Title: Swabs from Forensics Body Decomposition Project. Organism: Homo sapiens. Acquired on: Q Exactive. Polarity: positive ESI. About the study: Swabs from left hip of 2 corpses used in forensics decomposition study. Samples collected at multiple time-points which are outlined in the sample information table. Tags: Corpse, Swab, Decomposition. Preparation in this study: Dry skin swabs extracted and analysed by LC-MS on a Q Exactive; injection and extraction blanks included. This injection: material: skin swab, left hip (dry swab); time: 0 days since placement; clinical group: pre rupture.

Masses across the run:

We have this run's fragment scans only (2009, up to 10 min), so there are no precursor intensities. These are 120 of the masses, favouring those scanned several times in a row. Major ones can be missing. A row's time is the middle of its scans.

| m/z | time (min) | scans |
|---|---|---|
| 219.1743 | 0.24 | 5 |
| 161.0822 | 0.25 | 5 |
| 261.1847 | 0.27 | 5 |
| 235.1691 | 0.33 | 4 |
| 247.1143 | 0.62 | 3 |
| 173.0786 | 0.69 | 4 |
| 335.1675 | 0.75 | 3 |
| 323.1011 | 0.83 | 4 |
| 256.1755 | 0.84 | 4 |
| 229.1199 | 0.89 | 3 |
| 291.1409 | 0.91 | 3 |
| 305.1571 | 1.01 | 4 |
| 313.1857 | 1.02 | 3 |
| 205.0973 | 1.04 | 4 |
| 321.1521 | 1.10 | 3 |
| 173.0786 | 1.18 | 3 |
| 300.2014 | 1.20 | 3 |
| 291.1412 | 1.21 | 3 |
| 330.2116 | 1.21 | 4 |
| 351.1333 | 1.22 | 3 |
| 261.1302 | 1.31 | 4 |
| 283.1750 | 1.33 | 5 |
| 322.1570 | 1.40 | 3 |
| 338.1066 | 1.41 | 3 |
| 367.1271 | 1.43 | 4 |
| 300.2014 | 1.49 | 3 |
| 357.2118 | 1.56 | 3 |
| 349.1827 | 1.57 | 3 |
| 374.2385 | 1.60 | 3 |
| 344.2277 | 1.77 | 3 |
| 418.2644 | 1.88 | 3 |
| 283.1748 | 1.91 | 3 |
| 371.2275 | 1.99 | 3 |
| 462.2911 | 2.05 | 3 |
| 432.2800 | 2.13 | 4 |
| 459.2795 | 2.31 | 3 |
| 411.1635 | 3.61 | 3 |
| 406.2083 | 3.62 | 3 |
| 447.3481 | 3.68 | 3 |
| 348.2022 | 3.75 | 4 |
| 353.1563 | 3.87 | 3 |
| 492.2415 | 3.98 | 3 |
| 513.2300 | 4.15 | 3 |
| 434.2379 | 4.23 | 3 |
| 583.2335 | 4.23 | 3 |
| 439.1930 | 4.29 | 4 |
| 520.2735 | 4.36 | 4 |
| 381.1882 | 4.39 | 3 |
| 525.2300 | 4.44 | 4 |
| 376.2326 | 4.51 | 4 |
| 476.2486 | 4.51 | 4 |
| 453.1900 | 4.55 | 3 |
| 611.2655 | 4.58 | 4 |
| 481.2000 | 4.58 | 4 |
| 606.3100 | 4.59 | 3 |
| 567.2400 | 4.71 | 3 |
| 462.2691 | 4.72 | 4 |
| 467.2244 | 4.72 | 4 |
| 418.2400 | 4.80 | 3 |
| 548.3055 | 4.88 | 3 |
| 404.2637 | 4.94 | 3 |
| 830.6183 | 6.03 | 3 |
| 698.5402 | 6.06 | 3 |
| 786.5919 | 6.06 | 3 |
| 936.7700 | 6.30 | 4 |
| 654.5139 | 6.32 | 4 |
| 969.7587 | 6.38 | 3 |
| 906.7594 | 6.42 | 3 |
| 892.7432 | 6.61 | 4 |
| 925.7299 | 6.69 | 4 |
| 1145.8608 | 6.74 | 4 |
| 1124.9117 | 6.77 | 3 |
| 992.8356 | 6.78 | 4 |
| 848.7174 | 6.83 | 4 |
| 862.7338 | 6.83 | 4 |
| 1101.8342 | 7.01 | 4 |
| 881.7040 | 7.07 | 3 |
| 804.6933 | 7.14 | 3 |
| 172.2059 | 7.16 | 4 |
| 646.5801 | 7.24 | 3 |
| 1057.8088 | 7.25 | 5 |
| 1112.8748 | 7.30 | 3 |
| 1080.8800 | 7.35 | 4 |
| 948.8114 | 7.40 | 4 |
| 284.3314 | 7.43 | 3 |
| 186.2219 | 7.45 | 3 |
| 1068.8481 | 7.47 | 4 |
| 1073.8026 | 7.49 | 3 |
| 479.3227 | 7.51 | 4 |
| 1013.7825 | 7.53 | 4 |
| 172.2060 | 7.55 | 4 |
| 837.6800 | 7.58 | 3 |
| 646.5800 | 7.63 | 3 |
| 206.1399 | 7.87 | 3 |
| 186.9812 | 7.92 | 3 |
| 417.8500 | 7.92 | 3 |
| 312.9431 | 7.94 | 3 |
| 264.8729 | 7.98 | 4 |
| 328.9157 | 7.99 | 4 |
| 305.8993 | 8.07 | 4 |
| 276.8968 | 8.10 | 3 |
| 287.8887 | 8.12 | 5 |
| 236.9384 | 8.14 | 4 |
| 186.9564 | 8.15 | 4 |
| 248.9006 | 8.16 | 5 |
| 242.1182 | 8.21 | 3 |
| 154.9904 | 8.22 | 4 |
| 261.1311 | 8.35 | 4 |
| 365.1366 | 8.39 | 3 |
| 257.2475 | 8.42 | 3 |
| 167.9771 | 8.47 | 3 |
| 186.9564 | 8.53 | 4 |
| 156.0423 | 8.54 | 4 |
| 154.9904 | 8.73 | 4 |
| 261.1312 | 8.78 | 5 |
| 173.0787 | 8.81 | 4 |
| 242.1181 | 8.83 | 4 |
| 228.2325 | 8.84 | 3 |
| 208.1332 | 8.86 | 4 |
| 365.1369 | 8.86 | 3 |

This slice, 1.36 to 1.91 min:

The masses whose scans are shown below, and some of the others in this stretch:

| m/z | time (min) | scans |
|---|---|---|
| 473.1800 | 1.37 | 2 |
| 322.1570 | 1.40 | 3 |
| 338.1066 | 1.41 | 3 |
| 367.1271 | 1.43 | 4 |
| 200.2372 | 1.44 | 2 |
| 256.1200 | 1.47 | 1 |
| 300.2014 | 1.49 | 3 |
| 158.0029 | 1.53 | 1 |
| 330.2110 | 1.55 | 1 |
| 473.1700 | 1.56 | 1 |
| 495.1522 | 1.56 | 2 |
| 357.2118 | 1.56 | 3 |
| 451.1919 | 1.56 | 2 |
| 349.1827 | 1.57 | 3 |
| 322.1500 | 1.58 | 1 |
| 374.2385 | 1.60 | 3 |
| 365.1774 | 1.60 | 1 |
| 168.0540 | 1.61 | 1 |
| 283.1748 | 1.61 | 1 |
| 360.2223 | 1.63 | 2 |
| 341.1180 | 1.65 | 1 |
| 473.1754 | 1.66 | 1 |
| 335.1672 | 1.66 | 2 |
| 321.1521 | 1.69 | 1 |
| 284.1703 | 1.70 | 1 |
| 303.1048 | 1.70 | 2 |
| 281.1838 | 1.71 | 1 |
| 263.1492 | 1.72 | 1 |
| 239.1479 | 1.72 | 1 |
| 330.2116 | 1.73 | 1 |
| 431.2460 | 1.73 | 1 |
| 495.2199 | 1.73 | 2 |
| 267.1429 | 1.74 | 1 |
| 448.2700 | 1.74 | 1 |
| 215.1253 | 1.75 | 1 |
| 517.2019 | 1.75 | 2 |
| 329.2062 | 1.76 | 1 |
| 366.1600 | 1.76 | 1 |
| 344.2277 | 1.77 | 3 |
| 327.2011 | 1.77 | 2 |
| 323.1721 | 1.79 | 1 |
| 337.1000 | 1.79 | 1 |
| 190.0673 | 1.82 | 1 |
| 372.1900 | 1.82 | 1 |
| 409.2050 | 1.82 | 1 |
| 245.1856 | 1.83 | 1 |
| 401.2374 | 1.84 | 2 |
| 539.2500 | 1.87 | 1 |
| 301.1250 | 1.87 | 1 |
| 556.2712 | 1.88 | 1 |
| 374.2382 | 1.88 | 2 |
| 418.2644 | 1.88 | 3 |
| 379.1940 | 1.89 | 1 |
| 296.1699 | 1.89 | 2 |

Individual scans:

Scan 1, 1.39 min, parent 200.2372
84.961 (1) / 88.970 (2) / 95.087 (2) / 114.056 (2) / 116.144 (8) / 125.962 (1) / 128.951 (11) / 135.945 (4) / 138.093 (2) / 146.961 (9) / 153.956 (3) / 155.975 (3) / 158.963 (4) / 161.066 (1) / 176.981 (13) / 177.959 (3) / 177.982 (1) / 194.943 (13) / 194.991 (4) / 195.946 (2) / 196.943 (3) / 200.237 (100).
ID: Likely inorganic or metal-containing ion. Estimated probability 0.80.

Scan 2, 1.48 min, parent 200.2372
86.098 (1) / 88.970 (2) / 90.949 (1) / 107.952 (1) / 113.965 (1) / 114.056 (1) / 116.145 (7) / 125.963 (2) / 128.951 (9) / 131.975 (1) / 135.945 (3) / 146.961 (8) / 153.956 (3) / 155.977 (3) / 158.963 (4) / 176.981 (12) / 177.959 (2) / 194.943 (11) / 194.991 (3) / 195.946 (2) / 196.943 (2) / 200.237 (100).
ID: Likely inorganic or metal-containing ion. Estimated probability 0.80.

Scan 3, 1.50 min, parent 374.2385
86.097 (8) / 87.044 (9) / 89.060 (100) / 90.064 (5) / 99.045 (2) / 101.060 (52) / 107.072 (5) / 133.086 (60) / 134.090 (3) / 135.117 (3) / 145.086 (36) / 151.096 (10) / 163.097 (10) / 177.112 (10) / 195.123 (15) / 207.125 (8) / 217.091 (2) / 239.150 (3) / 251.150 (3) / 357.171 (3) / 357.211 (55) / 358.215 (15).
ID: Tentatively 1,3-bis[2-[2-(2-hydroxyethoxy)ethoxy]ethoxy]propan-2-ol, OCCOCCOCCOCC(O)COCCOCCOCCO or a related isomer (C15H32O9, [M+NH4]+). Estimated probability 0.50.
Assigned peaks:
  357.211 = C15H33O9+ (loss of NH3)
  195.123 = C8H19O5+
  163.097 = C7H15O4+
  151.096 = C6H15O4+
  145.086 = C7H13O3+
  101.060 = C5H9O2+
  89.060 = C4H9O2+
  87.044 = C4H7O2+
Possible structures for C15H32O9 [M+NH4]+ (probability):
  1,3-bis[2-[2-(2-hydroxyethoxy)ethoxy]ethoxy]propan-2-ol, OCCOCCOCCOCC(O)COCCOCCOCCO (32%)
  OCCOCCOCC(COCCOCCO)OCCOCCO (7%)
  OCCOCCOCCOCCOCCOCCOCC(O)CO (4%)
  none of these (57%)

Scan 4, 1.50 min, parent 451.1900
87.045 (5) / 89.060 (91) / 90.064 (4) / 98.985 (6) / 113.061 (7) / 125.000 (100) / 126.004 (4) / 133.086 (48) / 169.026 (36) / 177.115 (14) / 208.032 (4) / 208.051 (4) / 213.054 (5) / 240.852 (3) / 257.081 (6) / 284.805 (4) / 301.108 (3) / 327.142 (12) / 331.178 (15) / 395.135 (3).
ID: By mass alone: 113.061 C6H9O2+, 89.060 C4H9O2+. Possible markers: 89.060 (polyethylene glycol unit). No confident formula. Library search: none.

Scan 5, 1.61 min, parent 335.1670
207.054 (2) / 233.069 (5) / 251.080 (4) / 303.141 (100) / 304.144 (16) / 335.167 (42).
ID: Losses from the precursor: CH4O to 303.141. Formula candidates: C19H27O3S+ 0.10. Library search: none.

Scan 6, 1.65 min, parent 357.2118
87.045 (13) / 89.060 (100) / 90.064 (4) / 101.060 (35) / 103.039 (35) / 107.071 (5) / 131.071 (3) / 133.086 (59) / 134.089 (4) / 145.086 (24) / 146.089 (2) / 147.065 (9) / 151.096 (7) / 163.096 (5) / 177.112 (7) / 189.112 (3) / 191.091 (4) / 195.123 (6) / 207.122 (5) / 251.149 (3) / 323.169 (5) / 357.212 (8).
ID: Elutes with scan 3, and together they fit one molecule, C15H32O9, as [M+NH4]+ there and [M+H]+ here. That would make the ion C15H33O9+.
Assigned peaks:
  357.212 = precursor
  323.169 = C14H27O8+
  207.122 = C9H19O5+
  195.123 = C8H19O5+
  191.091 = C8H15O5+
  163.096 = C7H15O4+
  151.096 = C6H15O4+
  147.065 = C6H11O4+
  145.086 = C7H13O3+
  107.071 = C4H11O3+
  103.039 = C4H7O3+
  101.060 = C5H9O2+
  89.060 = C4H9O2+
  87.045 = C4H7O2+
Possible structures for C15H32O9 [M+H]+ (probability):
  1,3-bis[2-[2-(2-hydroxyethoxy)ethoxy]ethoxy]propan-2-ol, OCCOCCOCCOCC(O)COCCOCCOCCO (10%)
  OCCOCCOCCOCCOCC(O)COCCOCCO (in silico) (7%)
  none of these (83%)

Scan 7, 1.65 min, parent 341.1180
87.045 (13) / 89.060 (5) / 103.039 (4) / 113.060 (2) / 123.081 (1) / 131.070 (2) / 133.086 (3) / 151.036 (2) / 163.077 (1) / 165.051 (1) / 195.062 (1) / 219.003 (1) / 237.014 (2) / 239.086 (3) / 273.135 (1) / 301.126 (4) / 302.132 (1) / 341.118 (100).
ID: By mass alone: 131.070 C6H11O3+, 113.060 C6H9O2+, 103.039 C4H7O3+, 89.060 C4H9O2+, 87.045 C4H7O2+. Possible markers: 89.060 (polyethylene glycol unit). No confident formula. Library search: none.

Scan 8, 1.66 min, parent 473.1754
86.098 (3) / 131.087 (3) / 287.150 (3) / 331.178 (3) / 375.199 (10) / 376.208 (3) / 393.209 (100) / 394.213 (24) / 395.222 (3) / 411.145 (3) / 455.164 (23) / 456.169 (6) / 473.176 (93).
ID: Ion C16H35NaO12P+, likely [M+Na]+ of C16H35O12P; structure open. Estimated probability 0.84.
Assigned peaks:
  473.176 = precursor
  455.164 = C16H33NaO11P+ (loss of H2O)
  393.209 = C16H34NaO9+ (loss of HPO3)
  375.199 = C16H32NaO8+ (loss of H3PO4)
Possible structures for C16H35O12P [M+Na]+ (probability):
  O=P(O)(O)OCCOCCOCCOCCOCCOCCOCCOCCO (in silico) (19%)
  none of these (81%)

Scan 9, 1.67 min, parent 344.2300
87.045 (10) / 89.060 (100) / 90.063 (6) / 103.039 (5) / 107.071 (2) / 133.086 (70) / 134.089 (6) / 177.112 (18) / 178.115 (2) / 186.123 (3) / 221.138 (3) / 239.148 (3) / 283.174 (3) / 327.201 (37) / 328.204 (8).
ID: [M+NH4]+ of C14H30O8, probably heptaethylene glycol, OCCOCCOCCOCCOCCOCCOCCO. Estimated probability 0.82.
Assigned peaks:
  327.201 = C14H31O8+ (loss of NH3)
  103.039 = C4H7O3+
  89.060 = C4H9O2+ (piece *CCOCCO)
  87.045 = C4H7O2+
Possible structures for C14H30O8 [M+NH4]+ (probability):
  heptaethylene glycol, OCCOCCOCCOCCOCCOCCOCCO (82%)
  none of these (18%)

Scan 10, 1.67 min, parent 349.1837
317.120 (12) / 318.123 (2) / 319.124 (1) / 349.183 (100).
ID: The ion is C14H30NaO8+. Another ion of the same compound would help confirm this.

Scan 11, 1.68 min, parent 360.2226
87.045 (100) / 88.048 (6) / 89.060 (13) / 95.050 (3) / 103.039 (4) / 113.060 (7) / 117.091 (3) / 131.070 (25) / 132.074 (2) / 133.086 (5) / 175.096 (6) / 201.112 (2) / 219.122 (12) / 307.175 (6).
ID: By mass alone: 113.060 C6H9O2+, 89.060 C4H9O2+, 87.045 C4H7O2+. No confident formula. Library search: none.

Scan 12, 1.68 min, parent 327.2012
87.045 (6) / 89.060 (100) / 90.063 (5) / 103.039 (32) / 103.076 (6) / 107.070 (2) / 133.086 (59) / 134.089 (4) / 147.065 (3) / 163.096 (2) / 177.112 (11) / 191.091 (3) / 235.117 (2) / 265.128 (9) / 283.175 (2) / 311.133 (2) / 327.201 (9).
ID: Comes out with scan 9, and the two masses fit one molecule, C14H30O8, as [M+NH4]+ there and [M+H]+ here. C14H30O8, seen as [M+H]+; assigned to heptaethylene glycol, OCCOCCOCCOCCOCCOCCOCCO. Estimated probability 0.94.
Assigned peaks:
  327.201 = precursor
  265.128 = C11H21O7+
  103.076 = C5H11O2+
  103.039 = C4H7O3+
  89.060 = C4H9O2+ (piece *CCOCCO)
  87.045 = C4H7O2+
Possible structures for C14H30O8 [M+H]+ (probability):
  heptaethylene glycol, OCCOCCOCCOCCOCCOCCOCCO (94%)
  none of these (6%)

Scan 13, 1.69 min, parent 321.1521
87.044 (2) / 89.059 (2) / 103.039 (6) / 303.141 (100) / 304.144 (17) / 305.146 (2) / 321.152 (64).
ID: Formula candidates: C18H25O3S+ 0.73. The first would be C18H24O3S as [M+H]+. Under C18H25O3S+: fragment formulas: 303.141 C18H23O2S+, 103.039 C4H7O3+. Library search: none.

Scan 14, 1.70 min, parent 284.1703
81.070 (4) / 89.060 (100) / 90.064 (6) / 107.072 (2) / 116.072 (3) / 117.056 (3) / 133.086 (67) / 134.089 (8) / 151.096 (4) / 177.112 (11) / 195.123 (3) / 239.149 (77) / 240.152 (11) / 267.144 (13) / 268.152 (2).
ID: Ion C11H26NO7+, likely [M+NH4]+ of C11H22O7; structure open. Estimated probability 0.99.
Assigned peaks:
  267.144 = C11H23O7+ (loss of NH3)
  239.149 = C10H23O6+ (loss of CH3NO)
  89.060 = C4H9O2+
Possible structures for C11H22O7 [M+NH4]+ (probability):
  O=COCCOCCOCCOCCOCCO (in silico) (21%)
  none of these (79%)

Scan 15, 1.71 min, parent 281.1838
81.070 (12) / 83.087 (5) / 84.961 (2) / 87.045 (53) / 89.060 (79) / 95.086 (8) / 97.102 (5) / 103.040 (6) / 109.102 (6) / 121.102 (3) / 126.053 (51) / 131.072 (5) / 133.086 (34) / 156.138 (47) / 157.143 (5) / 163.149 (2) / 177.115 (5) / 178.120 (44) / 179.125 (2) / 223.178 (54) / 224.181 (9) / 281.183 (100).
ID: Tentative composition C13H26N2NaO3+. Another ion of the same compound would help confirm this. Estimated probability 0.57.
Assigned peaks:
  281.183 = precursor
  223.178 = C11H24N2NaO+ (loss of C2H2O2)
  178.120 = C9H17NNaO+
  156.138 = C9H18NO+
  126.053 = C4H9NNaO2+
  109.102 = C8H13+
  103.040 = C4H7O3+
  97.102 = C7H13+
  95.086 = C7H11+
  87.045 = C4H7O2+
  81.070 = C6H9+

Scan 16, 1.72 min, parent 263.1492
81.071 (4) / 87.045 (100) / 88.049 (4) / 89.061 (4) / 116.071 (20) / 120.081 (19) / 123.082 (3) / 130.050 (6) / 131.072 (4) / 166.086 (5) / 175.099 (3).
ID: By mass alone: 120.081 C8H10N+, 116.071 C5H10NO2+, 87.045 C4H7O2+. Possible markers: 120.081 (phenylalanine immonium). No confident formula. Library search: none.

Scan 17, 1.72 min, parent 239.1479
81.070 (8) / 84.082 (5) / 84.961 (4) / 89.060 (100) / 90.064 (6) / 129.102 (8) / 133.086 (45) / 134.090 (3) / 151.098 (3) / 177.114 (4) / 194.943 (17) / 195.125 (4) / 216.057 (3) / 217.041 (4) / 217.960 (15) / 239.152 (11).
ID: [M+H]+ of C10H22O6, probably pentaethylene glycol, OCCOCCOCCOCCOCCO. Estimated probability 0.75.
Assigned peaks:
  239.152 = precursor
  89.060 = C4H9O2+ (piece *CCOCCO)
  81.070 = C6H9+
Possible structures for C10H22O6 [M+H]+ (probability):
  pentaethylene glycol, OCCOCCOCCOCCOCCO (75%)
  none of these (25%)

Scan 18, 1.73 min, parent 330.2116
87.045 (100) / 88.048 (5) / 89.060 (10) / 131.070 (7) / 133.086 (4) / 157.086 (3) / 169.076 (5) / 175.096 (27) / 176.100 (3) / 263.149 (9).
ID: By mass alone: 89.060 C4H9O2+, 87.045 C4H7O2+. No confident formula. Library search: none.

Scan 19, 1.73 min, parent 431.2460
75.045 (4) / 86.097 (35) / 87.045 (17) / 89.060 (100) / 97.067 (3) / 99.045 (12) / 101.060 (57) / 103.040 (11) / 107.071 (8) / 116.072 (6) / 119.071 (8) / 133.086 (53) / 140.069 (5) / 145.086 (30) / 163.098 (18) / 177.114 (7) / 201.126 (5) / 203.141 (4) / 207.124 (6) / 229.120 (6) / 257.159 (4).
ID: By mass alone: 163.098 C8H11N4+, 107.071 C4H11O3+, 103.040 C4H7O3+, 101.060 C5H9O2+, 89.060 C4H9O2+, 86.097 C5H12N+. Possible markers: 89.060 (polyethylene glycol unit), 86.097 (leucine or isoleucine immonium). No confident formula. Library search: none.

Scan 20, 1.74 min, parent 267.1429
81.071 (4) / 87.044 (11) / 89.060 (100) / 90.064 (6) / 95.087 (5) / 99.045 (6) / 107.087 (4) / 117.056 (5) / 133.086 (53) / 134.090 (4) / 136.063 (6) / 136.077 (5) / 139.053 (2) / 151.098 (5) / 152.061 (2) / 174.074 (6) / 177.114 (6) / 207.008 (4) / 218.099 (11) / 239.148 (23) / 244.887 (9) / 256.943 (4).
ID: Elutes with scan 14, and together they fit one molecule, C11H22O7, as [M+NH4]+ there and [M+H]+ here. That would make the ion C11H23O7+.
Assigned peaks:
  239.148 = C10H23O6+ (loss of CO)
  89.060 = C4H9O2+
  87.044 = C4H7O2+
  81.071 = C6H9+

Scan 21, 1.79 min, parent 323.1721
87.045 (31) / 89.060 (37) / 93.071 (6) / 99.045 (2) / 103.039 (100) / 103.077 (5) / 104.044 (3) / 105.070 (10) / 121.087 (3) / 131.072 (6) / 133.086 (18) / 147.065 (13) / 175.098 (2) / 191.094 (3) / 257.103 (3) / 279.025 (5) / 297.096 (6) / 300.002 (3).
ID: The ion is C14H27O8+. Estimated probability 1.00.
Assigned peaks:
  147.065 = C6H11O4+
  105.070 = C8H9+
  103.077 = C5H11O2+
  103.039 = C4H7O3+
  93.071 = C7H9+
  89.060 = C4H9O2+
  87.045 = C4H7O2+
Possible structures for C14H26O8 [M+H]+ (probability):
  1,4,7,10,13,16,19-heptaoxacyclohenicosan-2-one, O=C1COCCOCCOCCOCCOCCOCCO1 (43%)
  none of these (57%)

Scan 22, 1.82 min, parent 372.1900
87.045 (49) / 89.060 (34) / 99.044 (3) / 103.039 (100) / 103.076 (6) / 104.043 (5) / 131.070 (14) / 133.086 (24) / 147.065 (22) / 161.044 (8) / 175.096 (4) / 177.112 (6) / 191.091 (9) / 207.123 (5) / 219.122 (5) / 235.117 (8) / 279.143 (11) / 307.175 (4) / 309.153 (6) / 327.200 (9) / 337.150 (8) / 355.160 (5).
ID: By mass alone: 103.076 C5H11O2+, 103.039 C4H7O3+, 89.060 C4H9O2+, 87.045 C4H7O2+. Possible markers: 89.060 (polyethylene glycol unit). No confident formula. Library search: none.

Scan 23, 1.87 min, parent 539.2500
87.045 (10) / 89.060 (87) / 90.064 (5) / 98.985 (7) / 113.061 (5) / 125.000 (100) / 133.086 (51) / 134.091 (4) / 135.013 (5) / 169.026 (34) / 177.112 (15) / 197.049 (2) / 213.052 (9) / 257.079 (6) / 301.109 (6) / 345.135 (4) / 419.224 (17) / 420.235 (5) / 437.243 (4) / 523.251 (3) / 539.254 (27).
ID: By mass alone: 89.060 C4H9O2+, 87.045 C4H7O2+. Possible markers: 89.060 (polyethylene glycol unit). No confident formula. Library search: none.

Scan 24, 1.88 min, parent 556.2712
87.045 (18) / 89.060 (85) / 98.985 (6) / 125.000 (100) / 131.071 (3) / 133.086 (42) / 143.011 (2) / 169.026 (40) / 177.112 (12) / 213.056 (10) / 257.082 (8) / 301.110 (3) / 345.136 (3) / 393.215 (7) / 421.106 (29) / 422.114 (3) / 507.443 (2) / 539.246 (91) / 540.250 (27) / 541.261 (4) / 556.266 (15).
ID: Ion C20H47NO14P+, likely [M+NH4]+ of C20H43O14P; structure open. Estimated probability 0.92. Class: Organic phosphoric acids and derivatives.
Assigned peaks:
  539.246 = C20H44O14P+ (loss of NH3)
  257.082 = C15H13O4+
  213.056 = C13H9O3+
  169.026 = C4H10O5P+
  125.000 = C2H6O4P+
  98.985 = H4O4P+
  89.060 = C4H9O2+
  87.045 = C4H7O2+
Possible structures for C20H43O14P [M+NH4]+ (probability):
  O=P(O)(O)OCCOCCOCCOCCOCCOCCOCCOCCOCCOCCO (in silico) (14%)
  O=P(O)(OCCOCCOCCOCCOCCO)OCCOCCOCCOCCOCCO (in silico) (5%)
  none of these (81%)

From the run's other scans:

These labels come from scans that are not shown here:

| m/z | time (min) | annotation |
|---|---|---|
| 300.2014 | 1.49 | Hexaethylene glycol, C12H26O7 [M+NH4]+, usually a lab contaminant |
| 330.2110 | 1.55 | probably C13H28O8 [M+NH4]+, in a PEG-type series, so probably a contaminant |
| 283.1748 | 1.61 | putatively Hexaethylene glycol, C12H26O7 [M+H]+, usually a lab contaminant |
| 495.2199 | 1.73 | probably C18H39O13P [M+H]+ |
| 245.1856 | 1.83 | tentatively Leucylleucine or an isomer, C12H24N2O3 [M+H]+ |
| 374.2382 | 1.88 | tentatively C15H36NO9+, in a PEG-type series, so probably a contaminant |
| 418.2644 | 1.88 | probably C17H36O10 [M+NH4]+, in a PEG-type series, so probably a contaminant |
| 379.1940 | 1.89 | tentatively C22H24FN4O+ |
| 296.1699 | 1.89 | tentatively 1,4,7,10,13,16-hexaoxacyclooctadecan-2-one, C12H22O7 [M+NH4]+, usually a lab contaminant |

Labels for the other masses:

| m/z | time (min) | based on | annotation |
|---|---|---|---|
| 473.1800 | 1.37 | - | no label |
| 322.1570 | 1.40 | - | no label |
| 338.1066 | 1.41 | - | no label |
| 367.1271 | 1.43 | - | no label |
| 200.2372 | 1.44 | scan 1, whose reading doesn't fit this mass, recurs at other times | no label (perhaps background, or a peak's tail) |
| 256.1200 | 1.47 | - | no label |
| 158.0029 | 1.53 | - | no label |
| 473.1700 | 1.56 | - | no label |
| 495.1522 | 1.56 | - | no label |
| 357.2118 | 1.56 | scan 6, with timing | probably [M+H]+ of the molecule that gives 374.2385 (C15H32O9), usually a lab contaminant |
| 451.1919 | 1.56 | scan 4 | no label |
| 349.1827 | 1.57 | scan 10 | probably C14H30NaO8+ |
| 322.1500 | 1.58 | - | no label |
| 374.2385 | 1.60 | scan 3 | tentatively 1,3-bis[2-[2-(2-hydroxyethoxy)ethoxy]ethoxy]propan-2-ol or an isomer, C15H32O9 [M+NH4]+, usually a lab contaminant |
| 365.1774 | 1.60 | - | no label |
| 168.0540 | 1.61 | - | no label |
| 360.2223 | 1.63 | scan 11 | no label |
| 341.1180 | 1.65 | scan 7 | no label |
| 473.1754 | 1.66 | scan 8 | probably C16H35O12P [M+Na]+ |
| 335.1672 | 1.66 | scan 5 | no label |
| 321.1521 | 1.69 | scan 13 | no label |
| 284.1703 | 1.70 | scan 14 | probably C11H22O7 [M+NH4]+ |
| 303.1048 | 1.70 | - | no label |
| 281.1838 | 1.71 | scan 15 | tentatively C13H26N2NaO3+ |
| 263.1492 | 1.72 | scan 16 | no label |
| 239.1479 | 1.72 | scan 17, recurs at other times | likely pentaethylene glycol, C10H22O6 [M+H]+, usually a lab contaminant (perhaps background, or a peak's tail) |
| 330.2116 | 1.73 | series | likely an ethoxylated polymer, one of a series with steps of C2H4O |
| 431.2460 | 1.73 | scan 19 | no label |
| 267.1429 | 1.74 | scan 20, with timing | probably [M+H]+ of the molecule that gives 284.1703 (C11H22O7) |
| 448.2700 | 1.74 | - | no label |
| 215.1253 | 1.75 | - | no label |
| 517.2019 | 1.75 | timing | probably [M+Na]+ of the molecule that gives 495.2199 (C18H39O13P) |
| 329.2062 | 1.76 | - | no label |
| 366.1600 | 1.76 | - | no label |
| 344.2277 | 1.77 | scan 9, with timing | probably [M+NH4]+ of the molecule that gives 327.2011 (heptaethylene glycol), usually a lab contaminant |
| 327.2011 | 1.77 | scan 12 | heptaethylene glycol, C14H30O8 [M+H]+, usually a lab contaminant |
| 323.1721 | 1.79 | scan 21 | C14H27O8+ |
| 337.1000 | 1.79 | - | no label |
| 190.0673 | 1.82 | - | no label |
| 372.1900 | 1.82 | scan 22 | no label |
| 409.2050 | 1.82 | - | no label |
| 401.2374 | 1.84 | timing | probably [M+H]+ of the molecule that gives 418.2644 (C17H36O10), in a PEG-type series, so probably a contaminant |
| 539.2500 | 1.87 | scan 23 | no label |
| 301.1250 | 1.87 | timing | probably [M+Na]+ of the molecule that gives 296.1699 (tentatively 1,4,7,10,13,16-hexaoxacyclooctadecan-2-one), usually a lab contaminant |
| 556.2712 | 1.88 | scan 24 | probably C20H43O14P [M+NH4]+ |

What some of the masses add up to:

- At 1.60 min, 2 masses probably come from one molecule, tentatively 1,3-bis[2-[2-(2-hydroxyethoxy)ethoxy]ethoxy]propan-2-ol or an isomer (C15H32O9), usually a lab contaminant: 374.2385 [M+NH4]+ and 357.2118 [M+H]+.
- At 1.70 min, 2 masses probably come from one molecule, C11H22O7: 284.1703 [M+NH4]+ and 267.1429 [M+H]+.
- At 1.73 min, 2 masses probably come from one molecule, C18H39O13P: 495.2199 [M+H]+ and 517.2019 [M+Na]+.
- At 1.77 min, 2 masses probably come from one molecule, heptaethylene glycol (C14H30O8), usually a lab contaminant: 327.2011 [M+H]+ and 344.2277 [M+NH4]+.
- At 1.88 min, 2 masses probably come from one molecule, C17H36O10, in a PEG-type series, so probably a contaminant: 418.2644 [M+NH4]+ and 401.2374 [M+H]+.
- At 1.89 min, 2 masses probably come from one molecule, tentatively 1,4,7,10,13,16-hexaoxacyclooctadecan-2-one (C12H22O7), usually a lab contaminant: 296.1699 [M+NH4]+ and 301.1250 [M+Na]+.